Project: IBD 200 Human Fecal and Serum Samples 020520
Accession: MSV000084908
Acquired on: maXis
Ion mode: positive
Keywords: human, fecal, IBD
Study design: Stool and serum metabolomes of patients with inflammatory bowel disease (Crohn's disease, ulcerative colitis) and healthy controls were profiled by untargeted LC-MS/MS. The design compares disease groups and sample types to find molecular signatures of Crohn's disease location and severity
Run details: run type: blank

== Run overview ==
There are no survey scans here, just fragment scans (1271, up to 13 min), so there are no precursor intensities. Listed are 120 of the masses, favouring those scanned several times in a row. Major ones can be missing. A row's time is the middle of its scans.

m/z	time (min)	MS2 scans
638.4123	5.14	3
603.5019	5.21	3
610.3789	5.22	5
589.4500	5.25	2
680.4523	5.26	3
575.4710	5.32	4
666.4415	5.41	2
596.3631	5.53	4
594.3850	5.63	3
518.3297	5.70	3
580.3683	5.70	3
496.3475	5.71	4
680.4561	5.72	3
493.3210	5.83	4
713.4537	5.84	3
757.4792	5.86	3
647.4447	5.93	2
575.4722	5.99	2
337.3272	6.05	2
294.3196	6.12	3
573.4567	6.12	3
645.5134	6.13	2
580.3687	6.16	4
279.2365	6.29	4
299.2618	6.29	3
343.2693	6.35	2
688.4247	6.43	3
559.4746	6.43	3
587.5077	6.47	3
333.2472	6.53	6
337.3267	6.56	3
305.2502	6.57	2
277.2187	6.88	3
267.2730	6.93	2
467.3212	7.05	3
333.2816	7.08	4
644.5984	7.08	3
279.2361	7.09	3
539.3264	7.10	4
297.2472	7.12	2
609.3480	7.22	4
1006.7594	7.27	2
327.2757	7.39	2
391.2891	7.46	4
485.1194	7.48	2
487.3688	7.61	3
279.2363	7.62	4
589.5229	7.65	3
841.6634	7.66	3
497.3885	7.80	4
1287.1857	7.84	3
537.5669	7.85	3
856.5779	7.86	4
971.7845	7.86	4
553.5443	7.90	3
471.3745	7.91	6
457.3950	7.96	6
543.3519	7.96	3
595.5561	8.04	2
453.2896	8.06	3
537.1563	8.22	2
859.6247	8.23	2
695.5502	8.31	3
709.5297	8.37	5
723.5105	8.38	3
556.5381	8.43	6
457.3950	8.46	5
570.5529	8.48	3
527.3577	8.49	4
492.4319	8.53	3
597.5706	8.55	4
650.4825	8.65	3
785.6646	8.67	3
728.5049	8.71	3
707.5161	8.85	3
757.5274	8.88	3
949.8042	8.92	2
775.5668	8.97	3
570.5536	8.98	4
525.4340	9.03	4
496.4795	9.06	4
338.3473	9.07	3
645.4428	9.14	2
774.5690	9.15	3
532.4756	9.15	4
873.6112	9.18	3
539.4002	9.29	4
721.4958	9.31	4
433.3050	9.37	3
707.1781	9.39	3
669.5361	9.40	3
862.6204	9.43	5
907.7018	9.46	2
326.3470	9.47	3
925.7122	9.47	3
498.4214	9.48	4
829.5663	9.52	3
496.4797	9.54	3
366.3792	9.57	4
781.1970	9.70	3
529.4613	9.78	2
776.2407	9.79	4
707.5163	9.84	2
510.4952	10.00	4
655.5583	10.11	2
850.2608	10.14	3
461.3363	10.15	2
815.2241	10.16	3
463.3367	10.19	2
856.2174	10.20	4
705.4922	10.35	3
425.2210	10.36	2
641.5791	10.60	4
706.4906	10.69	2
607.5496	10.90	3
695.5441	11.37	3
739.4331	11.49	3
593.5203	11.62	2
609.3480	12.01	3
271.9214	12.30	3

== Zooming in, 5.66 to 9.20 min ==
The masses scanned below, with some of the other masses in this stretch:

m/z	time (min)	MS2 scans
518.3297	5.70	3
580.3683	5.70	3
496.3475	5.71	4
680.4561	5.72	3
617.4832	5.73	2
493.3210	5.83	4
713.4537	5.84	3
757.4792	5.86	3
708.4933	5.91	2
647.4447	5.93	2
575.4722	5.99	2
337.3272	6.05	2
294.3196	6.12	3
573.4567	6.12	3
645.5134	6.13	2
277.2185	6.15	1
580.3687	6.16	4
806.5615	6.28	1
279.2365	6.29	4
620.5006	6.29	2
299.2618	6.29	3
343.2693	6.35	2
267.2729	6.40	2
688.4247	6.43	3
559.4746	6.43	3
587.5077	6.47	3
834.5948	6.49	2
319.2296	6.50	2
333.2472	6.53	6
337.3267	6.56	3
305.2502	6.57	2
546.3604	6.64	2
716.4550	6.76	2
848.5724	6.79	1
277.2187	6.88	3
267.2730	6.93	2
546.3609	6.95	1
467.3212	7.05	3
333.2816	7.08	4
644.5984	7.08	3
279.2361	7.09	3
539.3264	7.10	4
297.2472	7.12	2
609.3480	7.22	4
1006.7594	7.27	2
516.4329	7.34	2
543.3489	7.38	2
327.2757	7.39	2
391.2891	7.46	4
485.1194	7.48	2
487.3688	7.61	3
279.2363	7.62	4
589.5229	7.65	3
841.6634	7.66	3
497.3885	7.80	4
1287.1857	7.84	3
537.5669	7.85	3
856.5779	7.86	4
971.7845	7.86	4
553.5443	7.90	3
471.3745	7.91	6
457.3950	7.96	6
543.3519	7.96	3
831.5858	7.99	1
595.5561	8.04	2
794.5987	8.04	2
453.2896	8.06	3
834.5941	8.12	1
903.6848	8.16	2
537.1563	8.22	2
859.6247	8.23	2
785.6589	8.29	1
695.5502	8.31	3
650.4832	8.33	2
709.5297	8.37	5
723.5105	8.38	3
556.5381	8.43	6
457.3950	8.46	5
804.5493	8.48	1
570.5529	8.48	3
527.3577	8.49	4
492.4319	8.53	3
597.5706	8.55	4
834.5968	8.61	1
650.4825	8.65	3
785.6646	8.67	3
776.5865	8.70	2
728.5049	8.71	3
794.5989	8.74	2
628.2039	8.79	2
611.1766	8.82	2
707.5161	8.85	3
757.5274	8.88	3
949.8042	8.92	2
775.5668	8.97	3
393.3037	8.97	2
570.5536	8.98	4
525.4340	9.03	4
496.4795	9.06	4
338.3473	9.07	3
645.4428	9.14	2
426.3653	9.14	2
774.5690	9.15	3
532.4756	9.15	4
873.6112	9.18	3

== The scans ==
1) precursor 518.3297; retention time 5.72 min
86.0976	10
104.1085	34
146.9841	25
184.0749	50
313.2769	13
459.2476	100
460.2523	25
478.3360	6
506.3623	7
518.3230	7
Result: Likely the lipid LPC 16:0 (C24H50NO7P, [M+Na]+).
Peaks: m/z 518.3230 C24H50NNaO7P+ precursor; m/z 459.2476 C21H41NaO7P+ (C3H9N lost); m/z 146.9841 C4H4O4P+; m/z 104.1085 C5H14NO+; m/z 86.0976 C5H12N+

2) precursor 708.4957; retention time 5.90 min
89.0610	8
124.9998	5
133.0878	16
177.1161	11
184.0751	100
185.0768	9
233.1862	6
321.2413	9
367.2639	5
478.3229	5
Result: Ion formula probably C40H71NO7P+.
Peaks: m/z 321.2413 C20H33O3+; m/z 124.9998 C2H6O4P+

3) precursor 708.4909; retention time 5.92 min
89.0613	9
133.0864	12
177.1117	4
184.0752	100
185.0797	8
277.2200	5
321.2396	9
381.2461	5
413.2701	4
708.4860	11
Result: Ion formula probably C40H71NO7P+. A better scan would help confirm this.
Peaks: m/z 321.2396 C20H33O3+

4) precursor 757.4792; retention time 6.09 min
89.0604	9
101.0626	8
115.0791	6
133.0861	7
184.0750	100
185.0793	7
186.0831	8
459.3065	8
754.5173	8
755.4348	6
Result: Tentatively the lipid PS 33:5 (C39H66NO10P, [M+NH4]+).

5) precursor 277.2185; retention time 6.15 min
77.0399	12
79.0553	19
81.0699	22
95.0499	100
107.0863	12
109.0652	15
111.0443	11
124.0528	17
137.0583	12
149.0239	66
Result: Ion formula probably C18H29O2+.
Peaks: m/z 137.0583 C8H9O2+; m/z 111.0443 C6H7O2+; m/z 109.0652 C7H9O+; m/z 107.0863 C8H11+; m/z 95.0499 C6H7O+; m/z 81.0699 C6H9+; m/z 79.0553 C6H7+; m/z 77.0399 C6H5+

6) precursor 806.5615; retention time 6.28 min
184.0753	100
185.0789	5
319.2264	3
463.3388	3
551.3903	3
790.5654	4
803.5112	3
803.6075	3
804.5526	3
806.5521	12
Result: C46H81NO8P+; most likely C46H80NO8P as [M+H]+. No structure assigned. Class: Glycerophospholipids.

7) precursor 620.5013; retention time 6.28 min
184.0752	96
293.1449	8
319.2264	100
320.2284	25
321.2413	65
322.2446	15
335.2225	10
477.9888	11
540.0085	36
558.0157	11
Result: Ion formula probably C34H71NO6P+.

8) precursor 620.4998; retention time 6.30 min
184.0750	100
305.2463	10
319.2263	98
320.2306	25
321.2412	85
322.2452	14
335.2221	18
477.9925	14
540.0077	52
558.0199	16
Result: Ion formula probably C34H71NO6P+.

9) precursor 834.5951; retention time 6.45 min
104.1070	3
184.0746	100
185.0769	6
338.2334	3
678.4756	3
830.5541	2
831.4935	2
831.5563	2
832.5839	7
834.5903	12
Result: C48H85NO8P+; most likely C48H84NO8P as [M+H]+. No structure assigned.

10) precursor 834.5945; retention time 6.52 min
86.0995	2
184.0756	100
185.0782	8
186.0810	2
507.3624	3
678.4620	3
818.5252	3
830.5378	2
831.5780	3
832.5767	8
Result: Tentatively the lipid PC 40:6 (C48H84NO8P, [M+H]+). A better scan would help confirm this.
Peaks: m/z 184.0756 C12H10NO+

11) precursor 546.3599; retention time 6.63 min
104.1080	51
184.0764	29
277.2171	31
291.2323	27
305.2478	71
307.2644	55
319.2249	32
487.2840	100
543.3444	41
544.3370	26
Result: Tentatively the lipid LPC 20:3 (C28H52NO7P, [M+H]+). A better scan would help confirm this.
Peaks: m/z 487.2840 C25H44O7P+ (C3H9N lost); m/z 319.2249 C20H31O3+; m/z 307.2644 C20H35O2+; m/z 305.2478 C20H33O2+; m/z 291.2323 C19H31O2+; m/z 277.2171 C18H29O2+; m/z 184.0764 C12H10NO+; m/z 104.1080 C5H14NO+

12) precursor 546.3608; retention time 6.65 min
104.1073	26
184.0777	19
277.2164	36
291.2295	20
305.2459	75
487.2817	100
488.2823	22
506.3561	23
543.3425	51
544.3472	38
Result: Tentatively the lipid LPC 20:3 (C28H52NO7P, [M+H]+). A better scan would help confirm this.
Peaks: m/z 487.2817 C25H44O7P+ (C3H9N lost); m/z 305.2459 C20H33O2+; m/z 291.2295 C19H31O2+; m/z 277.2164 C18H29O2+; m/z 184.0777 C12H10NO+; m/z 104.1073 C5H14NO+

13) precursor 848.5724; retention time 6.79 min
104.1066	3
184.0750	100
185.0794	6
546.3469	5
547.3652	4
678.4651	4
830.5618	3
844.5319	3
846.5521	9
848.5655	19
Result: Ion formula probably C48H83NO9P+.

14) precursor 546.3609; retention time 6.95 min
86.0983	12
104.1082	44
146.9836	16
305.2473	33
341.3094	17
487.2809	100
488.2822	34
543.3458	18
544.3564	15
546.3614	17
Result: Tentatively the lipid LPC 18:0 (C26H54NO7P, [M+Na]+).
Peaks: m/z 487.2809 C23H45NaO7P+ (C3H9N lost); m/z 104.1082 C5H14NO+

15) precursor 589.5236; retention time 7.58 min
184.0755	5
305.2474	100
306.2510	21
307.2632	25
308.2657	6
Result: Ion formula probably C36H70NaO4+.

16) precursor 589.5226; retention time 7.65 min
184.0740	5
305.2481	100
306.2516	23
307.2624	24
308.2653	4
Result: Ion formula probably C36H70NaO4+.

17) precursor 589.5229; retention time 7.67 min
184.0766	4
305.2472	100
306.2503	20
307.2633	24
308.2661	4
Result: Ion formula probably C36H70NaO4+.

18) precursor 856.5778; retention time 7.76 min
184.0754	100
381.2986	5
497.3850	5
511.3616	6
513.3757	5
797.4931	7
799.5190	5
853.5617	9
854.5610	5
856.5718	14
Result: Tentatively the lipid PC 42:9 (C50H82NO8P, [M+H]+). A better scan would help confirm this.
Peaks: m/z 799.5190 C47H76O8P+ (C3H7N lost); m/z 381.2986 C23H41O4+; m/z 184.0754 C12H10NO+

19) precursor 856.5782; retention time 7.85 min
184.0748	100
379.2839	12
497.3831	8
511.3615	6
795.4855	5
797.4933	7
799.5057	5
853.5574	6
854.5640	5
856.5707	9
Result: Tentatively the lipid PC 42:9 (C50H82NO8P, [M+H]+). A better scan would help confirm this.
Peaks: m/z 379.2839 C23H39O4+

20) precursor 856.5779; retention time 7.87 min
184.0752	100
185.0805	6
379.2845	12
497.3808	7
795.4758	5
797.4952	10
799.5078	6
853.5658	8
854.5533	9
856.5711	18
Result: Likely the lipid PC 42:9 (C50H82NO8P, [M+H]+).
Peaks: m/z 379.2845 C23H39O4+

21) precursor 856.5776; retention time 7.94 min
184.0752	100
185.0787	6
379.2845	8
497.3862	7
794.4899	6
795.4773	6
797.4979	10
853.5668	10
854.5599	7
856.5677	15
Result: Likely the lipid PC 42:9 (C50H82NO8P, [M+H]+).
Peaks: m/z 379.2845 C23H39O4+

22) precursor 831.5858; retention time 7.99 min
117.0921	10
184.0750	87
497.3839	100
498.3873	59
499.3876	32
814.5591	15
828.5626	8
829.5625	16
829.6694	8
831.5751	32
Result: Tentatively the lipid PC 36:4;O2 (C44H80NO10P, [M+NH4]+).
Peaks: m/z 814.5591 C44H81NO10P+ (NH3 lost); m/z 498.3873 C25H57NO6P+; m/z 117.0921 C6H13O2+

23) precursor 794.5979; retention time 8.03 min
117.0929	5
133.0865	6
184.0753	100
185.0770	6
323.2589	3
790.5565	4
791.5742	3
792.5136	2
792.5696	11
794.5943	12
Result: Likely the lipid PC O-38:5 (C46H84NO7P, [M+H]+).

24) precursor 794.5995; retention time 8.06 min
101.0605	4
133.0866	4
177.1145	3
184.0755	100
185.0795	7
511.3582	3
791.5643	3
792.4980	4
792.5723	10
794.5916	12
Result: C46H85NO7P+; most likely C46H84NO7P as [M+H]+. No structure assigned. Class: Glycerophospholipids.
Peaks: m/z 184.0755 C12H10NO+

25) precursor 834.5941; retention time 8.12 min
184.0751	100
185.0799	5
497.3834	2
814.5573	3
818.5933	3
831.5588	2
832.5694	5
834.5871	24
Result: Likely the lipid PC 36:2;O3 (C44H84NO11P, [M+H]+).

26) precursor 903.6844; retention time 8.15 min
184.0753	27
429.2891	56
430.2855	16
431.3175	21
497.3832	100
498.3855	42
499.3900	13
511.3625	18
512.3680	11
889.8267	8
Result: Ion formula probably C47H97N2NaO10P+. Another ion of the same compound would help confirm this.
Peaks: m/z 512.3680 C25H55NO7P+

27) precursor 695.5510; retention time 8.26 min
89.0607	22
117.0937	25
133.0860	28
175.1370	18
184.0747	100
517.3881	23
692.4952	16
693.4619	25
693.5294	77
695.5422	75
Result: Likely inorganic or metal-containing ion. A better scan would help confirm this.

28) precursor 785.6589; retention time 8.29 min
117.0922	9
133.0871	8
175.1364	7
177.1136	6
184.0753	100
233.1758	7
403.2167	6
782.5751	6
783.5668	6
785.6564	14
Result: Ion formula probably C45H90N2O6P+.
Peaks: m/z 785.6564 C45H90N2O6P+ precursor; m/z 117.0922 C6H13O2+

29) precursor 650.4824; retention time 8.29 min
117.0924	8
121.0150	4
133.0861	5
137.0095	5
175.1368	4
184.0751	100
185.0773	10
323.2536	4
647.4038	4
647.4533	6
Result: Ion formula probably C34H69NO8P+. This spectrum alone may not be enough to confirm it.
Peaks: m/z 117.0924 C6H13O2+

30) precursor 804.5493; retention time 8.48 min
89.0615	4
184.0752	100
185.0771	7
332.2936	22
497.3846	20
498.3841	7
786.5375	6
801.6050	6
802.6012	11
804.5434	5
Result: C46H79NO8P+; most likely C46H78NO8P as [M+H]+. No structure assigned.
Peaks: m/z 786.5375 C46H77NO7P+ (H2O lost); m/z 332.2936 C22H38NO+

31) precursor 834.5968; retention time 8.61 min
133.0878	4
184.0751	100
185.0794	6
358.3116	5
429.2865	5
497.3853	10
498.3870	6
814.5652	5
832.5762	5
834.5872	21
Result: C48H85NO8P+; most likely C48H84NO8P as [M+H]+. No structure assigned.
Peaks: m/z 358.3116 C24H40NO+

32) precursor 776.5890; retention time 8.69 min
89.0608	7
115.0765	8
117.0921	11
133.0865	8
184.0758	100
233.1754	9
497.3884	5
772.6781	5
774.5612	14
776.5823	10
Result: Ion formula probably C46H83NO6P+. Another ion of the same compound would help confirm this.
Peaks: m/z 184.0758 C12H10NO+; m/z 117.0921 C6H13O2+; m/z 115.0765 C6H11O2+

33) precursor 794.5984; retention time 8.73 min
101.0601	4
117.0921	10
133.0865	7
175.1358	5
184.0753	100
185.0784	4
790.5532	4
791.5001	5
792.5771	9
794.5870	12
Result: Likely the lipid PC O-38:5 (C46H84NO7P, [M+H]+).
Peaks: m/z 117.0921 C6H13O2+; m/z 101.0601 C5H9O2+

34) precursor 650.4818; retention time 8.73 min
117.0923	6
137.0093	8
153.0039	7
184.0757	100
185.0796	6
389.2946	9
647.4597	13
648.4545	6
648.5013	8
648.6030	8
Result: Tentatively the lipid PC 26:0 (C34H69NO8P, [M]+).
Peaks: m/z 184.0757 C12H10NO+; m/z 117.0923 C6H13O2+

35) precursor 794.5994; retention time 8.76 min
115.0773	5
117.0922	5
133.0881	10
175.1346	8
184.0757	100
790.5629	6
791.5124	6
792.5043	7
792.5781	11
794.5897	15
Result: Likely the lipid PC O-38:5 (C46H84NO7P, [M+H]+).
Peaks: m/z 184.0757 C12H10NO+; m/z 175.1346 C9H19O3+; m/z 117.0922 C6H13O2+

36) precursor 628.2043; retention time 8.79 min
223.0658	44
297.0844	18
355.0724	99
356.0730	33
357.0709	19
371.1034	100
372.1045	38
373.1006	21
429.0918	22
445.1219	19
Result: Likely siloxane background ion. A better scan would help confirm this.

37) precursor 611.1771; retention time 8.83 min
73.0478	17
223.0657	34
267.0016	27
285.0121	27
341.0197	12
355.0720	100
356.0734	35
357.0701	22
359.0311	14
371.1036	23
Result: Likely siloxane background ion.

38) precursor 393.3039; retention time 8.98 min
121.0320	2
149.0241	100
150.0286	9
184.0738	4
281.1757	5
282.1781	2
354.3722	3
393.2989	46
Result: C22H42NaO4+; most likely C22H42O4 as [M+Na]+. No structure assigned.

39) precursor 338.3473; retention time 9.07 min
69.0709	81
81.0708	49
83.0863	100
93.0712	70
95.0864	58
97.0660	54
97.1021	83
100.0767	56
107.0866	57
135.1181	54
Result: C22H44NO+; most likely C22H43NO as [M+H]+. No structure assigned.
Peaks: m/z 135.1181 C10H15+; m/z 107.0866 C8H11+; m/z 100.0767 C5H10NO+; m/z 97.1021 C7H13+; m/z 97.0660 C6H9O+; m/z 95.0864 C7H11+; m/z 93.0712 C7H9+; m/z 83.0863 C6H11+; m/z 81.0708 C6H9+; m/z 69.0709 C5H9+

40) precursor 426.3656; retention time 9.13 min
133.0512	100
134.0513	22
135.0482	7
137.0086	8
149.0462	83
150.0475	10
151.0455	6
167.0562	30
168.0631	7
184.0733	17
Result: Likely siloxane background ion.

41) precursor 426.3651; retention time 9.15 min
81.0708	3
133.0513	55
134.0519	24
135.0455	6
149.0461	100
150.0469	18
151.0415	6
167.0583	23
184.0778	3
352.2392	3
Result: Likely siloxane background ion.

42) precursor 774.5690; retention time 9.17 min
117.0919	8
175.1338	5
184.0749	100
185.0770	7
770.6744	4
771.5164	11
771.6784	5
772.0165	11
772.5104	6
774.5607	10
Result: Ion formula probably C42H81NO9P+.
Peaks: m/z 774.5607 C42H81NO9P+ precursor; m/z 175.1338 C9H19O3+; m/z 117.0919 C6H13O2+

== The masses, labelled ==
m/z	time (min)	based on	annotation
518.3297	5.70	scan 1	likely LPC 16:0, C24H50NO7P [M+Na]+
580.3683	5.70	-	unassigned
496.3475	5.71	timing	probably [M+H]+ of the molecule that gives 518.3297 (likely LPC 16:0)
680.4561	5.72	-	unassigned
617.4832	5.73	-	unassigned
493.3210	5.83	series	likely an ethoxylated polymer, one of a series 44.026 Da apart in neutral mass
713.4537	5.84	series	likely an ethoxylated polymer, one of a series 44.026 Da apart in neutral mass
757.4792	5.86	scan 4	tentatively PS 33:5, C39H66NO10P [M+NH4]+
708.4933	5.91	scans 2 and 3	tentatively C40H71NO7P+
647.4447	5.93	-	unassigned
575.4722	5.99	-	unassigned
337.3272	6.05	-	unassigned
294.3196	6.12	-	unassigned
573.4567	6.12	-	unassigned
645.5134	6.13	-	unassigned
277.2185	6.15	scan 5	tentatively C18H29O2+
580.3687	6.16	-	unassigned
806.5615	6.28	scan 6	probably C46H80NO8P [M+H]+
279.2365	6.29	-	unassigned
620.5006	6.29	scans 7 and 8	tentatively C34H71NO6P+
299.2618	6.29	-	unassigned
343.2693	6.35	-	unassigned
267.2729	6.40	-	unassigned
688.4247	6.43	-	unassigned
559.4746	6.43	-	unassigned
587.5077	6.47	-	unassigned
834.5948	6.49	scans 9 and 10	tentatively PC 40:6, C48H84NO8P [M+H]+
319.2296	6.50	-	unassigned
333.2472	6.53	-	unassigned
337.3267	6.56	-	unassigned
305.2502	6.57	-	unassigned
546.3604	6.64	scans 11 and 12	tentatively LPC 20:3, C28H52NO7P [M+H]+
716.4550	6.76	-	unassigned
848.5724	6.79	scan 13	tentatively C48H83NO9P+
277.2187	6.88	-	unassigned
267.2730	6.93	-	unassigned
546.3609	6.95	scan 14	tentatively LPC 18:0, C26H54NO7P [M+Na]+
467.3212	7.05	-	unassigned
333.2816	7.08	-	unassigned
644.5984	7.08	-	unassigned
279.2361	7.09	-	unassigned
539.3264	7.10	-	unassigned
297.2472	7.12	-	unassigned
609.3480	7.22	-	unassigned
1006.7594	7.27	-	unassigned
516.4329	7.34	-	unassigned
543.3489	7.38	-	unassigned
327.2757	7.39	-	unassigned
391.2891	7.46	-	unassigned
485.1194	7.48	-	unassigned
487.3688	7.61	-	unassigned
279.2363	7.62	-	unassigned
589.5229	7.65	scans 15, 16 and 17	tentatively C36H70NaO4+
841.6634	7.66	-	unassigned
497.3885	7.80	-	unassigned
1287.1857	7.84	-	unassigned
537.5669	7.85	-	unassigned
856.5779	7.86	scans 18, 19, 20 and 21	likely PC 42:9, C50H82NO8P [M+H]+
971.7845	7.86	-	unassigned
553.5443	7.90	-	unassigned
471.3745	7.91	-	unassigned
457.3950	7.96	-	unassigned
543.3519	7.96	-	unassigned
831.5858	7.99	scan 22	tentatively PC 36:4;O2, C44H80NO10P [M+NH4]+
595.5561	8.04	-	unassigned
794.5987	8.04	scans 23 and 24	likely PC O-38:5, C46H84NO7P [M+H]+
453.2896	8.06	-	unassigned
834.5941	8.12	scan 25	likely PC 36:2;O3, C44H84NO11P [M+H]+
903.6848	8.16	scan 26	tentatively C47H97N2NaO10P+
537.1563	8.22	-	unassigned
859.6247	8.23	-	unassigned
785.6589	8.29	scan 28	tentatively C45H90N2O6P+
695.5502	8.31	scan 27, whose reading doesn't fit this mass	unassigned
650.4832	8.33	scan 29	tentatively C34H69NO8P+
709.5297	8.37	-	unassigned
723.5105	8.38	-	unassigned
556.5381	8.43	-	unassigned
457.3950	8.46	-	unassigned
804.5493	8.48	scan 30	probably C46H78NO8P [M+H]+
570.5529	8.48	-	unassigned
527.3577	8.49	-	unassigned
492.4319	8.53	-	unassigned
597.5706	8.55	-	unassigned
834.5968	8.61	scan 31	probably C48H84NO8P [M+H]+
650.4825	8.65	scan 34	tentatively PC 26:0, C34H69NO8P [M]+
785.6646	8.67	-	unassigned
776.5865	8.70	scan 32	tentatively C46H83NO6P+
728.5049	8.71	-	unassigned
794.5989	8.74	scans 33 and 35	likely PC O-38:5, C46H84NO7P [M+H]+
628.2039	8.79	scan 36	probably a siloxane background ion
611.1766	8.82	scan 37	probably a siloxane background ion
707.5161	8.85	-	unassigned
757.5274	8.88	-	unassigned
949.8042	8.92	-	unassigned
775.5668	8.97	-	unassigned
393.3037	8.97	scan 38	probably C22H42O4 [M+Na]+
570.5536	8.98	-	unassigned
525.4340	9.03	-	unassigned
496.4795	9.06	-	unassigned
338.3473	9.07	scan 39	probably C22H43NO [M+H]+
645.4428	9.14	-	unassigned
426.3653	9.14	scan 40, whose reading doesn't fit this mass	unassigned
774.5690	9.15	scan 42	tentatively C42H81NO9P+
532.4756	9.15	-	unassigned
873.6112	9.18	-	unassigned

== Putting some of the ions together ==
- At 5.70 min, 2 masses probably come from one molecule, likely LPC 16:0 (C24H50NO7P): 518.3297 [M+Na]+ and 496.3475 [M+H]+.